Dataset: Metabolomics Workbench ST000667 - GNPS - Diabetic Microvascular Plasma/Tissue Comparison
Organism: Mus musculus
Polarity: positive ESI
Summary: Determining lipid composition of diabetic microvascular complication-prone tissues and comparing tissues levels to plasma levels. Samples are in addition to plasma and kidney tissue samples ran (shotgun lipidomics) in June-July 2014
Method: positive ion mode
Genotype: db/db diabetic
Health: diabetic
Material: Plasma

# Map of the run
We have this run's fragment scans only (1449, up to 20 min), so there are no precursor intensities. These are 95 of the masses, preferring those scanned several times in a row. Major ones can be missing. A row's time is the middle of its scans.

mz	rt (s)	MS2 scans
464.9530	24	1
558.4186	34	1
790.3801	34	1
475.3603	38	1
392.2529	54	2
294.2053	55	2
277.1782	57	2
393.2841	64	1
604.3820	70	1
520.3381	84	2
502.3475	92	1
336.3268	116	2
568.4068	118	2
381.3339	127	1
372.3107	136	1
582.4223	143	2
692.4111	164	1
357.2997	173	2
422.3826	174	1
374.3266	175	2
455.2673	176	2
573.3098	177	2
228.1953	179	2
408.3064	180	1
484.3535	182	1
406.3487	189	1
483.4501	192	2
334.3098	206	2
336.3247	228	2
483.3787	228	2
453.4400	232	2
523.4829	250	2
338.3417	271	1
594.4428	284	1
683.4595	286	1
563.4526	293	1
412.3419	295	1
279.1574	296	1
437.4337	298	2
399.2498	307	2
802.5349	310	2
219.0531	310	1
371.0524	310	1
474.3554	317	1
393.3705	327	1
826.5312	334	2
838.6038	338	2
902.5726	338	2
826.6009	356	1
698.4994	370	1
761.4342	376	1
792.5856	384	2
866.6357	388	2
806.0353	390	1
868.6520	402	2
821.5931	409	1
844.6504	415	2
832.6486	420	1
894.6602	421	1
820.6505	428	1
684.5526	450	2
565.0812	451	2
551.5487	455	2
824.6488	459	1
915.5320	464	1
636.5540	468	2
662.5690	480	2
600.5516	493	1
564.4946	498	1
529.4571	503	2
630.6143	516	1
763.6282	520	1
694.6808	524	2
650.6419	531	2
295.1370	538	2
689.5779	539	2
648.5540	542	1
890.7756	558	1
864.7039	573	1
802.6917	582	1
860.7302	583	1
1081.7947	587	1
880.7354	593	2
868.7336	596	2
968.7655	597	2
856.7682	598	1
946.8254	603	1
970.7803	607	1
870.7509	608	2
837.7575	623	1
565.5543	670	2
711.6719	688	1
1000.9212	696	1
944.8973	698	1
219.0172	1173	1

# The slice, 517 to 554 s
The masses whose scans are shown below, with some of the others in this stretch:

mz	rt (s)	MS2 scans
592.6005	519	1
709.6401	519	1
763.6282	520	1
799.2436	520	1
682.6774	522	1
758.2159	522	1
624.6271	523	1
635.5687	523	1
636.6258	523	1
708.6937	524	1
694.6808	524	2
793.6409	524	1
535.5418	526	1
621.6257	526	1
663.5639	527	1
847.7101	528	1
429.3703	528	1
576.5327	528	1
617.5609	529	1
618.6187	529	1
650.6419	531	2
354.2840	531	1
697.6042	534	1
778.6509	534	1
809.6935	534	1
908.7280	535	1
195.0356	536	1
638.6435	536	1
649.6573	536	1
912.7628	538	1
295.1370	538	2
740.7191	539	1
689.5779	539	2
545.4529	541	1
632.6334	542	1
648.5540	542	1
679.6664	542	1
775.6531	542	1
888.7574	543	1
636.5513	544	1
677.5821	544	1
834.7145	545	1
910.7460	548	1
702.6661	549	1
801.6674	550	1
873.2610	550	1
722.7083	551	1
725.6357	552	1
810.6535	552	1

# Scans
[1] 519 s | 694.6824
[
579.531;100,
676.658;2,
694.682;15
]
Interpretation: Likely inorganic or metal-containing ion. (p = 0.80)

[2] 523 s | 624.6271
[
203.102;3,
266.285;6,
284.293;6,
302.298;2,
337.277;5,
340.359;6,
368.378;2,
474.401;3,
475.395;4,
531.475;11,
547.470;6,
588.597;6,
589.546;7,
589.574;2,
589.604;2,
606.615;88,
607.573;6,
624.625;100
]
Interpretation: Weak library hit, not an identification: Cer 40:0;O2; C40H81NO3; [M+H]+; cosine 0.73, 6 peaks. Formula candidates: C40H82NO3+ 0.90. The first would be C40H81NO3 as [M+H]+. If C40H82NO3+: assigned product ions: 606.615 C40H80NO2+, 340.359 C22H46NO+, 284.293 C18H38NO+, 266.285 C18H36N+.

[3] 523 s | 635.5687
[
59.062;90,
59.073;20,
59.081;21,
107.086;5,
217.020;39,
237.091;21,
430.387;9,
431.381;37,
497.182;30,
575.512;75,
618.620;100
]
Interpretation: Ion formula probably C42H76NaO2+. This ion alone may not settle the call.

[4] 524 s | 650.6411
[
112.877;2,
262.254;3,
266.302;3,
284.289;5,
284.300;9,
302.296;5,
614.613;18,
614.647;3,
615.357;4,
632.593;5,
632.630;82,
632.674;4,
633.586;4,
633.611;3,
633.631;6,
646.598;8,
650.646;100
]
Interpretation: Peaks explained: 632.630 C42H82NO2+, 262.254 C18H32N+. Ion C42H84NO3+, likely [M+H]+ of C42H83NO3; structure open. (p = 1.00) Class: Sphingolipids.

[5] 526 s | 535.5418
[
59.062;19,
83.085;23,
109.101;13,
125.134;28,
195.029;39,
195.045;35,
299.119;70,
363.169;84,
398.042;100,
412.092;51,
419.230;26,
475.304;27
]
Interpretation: Low-mass fragments fit 109.101 C8H13+, 83.085 C6H11+.

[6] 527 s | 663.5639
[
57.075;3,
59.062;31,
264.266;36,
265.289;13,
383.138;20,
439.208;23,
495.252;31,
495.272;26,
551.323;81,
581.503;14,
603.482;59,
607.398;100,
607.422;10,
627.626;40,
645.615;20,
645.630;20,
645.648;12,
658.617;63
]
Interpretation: Assigned product ions: 581.503 C38H65N2O2+, 265.289 C19H37+. Ion formula probably C40H75N2O5+.

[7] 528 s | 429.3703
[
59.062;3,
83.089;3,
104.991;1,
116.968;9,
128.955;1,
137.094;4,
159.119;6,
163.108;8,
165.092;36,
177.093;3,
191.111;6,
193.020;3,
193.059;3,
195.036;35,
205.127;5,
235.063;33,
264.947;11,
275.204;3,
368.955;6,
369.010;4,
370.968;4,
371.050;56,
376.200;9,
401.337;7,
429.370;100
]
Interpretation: Ion formula probably C29H49O2+. The call may need more than this one scan.

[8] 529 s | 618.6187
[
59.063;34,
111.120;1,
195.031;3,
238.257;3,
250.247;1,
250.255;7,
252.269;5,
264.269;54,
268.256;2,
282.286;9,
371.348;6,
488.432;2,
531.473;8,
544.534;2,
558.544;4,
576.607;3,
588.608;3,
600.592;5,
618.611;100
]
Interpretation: Fragments: 588.608 C40H78NO+, 576.607 C39H78NO+, 264.269 C18H34N+, 252.269 C17H34N+. Level 3: Cer 18:1;O2/23:0 | C41H81NO3 | [M+H-H2O]+.

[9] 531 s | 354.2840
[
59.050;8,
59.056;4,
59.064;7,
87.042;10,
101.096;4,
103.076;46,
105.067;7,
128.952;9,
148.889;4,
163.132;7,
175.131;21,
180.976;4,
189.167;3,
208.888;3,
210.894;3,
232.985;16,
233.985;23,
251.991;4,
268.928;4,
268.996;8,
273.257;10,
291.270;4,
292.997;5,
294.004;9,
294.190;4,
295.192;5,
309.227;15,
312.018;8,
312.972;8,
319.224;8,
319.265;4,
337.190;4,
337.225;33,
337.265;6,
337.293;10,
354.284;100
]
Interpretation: Ion formula probably C17H40NO6+. The call may need more than this one scan.

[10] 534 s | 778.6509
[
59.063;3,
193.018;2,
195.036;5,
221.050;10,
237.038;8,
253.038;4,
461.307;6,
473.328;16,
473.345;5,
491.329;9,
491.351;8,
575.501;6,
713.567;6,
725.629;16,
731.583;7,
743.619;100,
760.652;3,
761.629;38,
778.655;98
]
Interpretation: Losses from the precursor: NH3 to 761.629, H2O + NH3 to 743.619.

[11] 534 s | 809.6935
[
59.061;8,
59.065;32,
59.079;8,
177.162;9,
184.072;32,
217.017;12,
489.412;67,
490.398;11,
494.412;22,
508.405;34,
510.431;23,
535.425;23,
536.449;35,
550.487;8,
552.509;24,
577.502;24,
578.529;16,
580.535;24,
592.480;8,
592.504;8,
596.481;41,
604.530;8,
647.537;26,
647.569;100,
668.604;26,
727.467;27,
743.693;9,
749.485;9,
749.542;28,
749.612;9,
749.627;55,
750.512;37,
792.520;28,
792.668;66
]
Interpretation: Losses from the precursor: NH3 to 792.668. Low-mass fragments fit 59.061 C2H7N2+.

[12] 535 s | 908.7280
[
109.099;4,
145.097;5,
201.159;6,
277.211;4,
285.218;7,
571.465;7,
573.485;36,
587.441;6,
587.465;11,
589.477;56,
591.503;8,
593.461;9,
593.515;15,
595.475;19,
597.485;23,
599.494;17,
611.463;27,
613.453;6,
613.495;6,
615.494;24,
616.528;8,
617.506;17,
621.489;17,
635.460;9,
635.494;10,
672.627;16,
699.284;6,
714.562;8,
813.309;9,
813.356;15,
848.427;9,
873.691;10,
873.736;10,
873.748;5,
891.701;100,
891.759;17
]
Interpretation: Ion formula probably C55H99NNaO7+. This ion alone may not settle the call. (p = 0.86)

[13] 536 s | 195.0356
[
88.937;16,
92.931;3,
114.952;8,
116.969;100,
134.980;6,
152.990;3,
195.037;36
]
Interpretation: Likely inorganic or metal-containing ion. (p = 0.80)

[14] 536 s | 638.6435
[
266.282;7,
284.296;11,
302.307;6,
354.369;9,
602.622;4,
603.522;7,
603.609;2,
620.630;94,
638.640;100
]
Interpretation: Likely the lipid Cer 41:0;O2 (C41H83NO3, [M+H]+). (p = 0.81)

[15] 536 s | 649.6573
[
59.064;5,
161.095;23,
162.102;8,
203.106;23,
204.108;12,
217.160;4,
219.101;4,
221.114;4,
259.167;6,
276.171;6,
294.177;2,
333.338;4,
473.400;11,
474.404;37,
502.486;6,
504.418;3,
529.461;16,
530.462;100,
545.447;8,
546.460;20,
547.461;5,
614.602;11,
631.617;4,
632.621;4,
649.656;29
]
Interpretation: Ion formula probably C42H85N2O2+. This ion alone may not settle the call. Some main peaks are unassigned, so the spectrum may be mixed.

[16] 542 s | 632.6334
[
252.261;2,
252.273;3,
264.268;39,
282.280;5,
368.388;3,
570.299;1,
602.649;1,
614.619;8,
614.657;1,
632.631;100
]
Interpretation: Ion formula probably C42H82NO2+. This ion alone may not settle the call. (p = 0.70)

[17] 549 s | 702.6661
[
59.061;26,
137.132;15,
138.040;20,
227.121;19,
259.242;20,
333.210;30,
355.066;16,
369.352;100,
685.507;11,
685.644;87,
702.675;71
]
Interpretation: Losses from the precursor: NH3 to 685.644. Low-mass fragments fit 137.132 C10H17+, 59.061 C2H7N2+.

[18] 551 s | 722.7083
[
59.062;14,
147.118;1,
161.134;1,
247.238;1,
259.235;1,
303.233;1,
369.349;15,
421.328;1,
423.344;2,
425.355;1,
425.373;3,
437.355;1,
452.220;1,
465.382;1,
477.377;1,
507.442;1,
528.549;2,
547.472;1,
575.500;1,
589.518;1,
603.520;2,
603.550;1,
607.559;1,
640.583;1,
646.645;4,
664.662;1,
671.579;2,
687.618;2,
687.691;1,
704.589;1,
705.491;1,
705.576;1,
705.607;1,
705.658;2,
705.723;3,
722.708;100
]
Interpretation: Low-mass fragments fit 161.134 C12H17+, 147.118 C11H15+.

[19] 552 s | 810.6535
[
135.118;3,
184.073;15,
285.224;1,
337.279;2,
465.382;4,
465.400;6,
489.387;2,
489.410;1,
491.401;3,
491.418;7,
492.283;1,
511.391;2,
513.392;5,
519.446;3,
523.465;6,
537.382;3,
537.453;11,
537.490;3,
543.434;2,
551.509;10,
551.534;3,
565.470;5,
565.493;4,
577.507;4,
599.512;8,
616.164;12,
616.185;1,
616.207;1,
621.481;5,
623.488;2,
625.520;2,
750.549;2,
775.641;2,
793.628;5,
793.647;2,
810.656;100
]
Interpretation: Losses from the precursor: NH3 to 793.628. Low-mass fragments fit 135.118 C10H15+.

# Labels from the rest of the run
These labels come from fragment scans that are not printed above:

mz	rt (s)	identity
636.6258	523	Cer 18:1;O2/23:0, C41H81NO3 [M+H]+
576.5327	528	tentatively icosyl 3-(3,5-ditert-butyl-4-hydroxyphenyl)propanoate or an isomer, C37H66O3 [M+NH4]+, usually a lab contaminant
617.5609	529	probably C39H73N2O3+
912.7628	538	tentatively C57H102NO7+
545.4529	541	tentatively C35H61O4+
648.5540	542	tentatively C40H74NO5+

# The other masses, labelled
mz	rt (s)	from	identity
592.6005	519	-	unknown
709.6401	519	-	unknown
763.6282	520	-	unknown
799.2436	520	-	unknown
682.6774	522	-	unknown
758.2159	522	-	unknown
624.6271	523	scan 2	unknown
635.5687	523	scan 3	tentatively C42H76NaO2+
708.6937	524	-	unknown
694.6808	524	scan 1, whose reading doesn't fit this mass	unknown
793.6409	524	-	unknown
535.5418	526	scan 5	unknown
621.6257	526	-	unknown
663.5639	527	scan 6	tentatively C40H75N2O5+
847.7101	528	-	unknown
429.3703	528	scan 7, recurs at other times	tentatively C29H49O2+ (perhaps background, or a peak's tail)
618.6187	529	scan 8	Cer 18:1;O2/23:0, C41H81NO3 [M+H-H2O]+
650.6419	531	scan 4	probably C42H83NO3 [M+H]+
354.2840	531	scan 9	tentatively C17H40NO6+
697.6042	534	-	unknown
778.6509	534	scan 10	unknown
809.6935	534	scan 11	unknown
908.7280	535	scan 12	tentatively C55H99NNaO7+
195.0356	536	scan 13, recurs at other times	probably an inorganic or metal-containing ion (perhaps background, or a peak's tail)
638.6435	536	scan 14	likely Cer 41:0;O2, C41H83NO3 [M+H]+
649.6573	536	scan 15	tentatively C42H85N2O2+ (the spectrum may be mixed)
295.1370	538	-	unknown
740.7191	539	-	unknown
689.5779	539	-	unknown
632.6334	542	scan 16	tentatively C42H82NO2+
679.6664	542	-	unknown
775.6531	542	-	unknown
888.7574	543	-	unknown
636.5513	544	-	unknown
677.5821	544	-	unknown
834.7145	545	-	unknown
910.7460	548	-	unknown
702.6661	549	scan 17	unknown
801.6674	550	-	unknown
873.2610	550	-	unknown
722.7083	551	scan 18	unknown
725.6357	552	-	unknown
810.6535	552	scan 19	unknown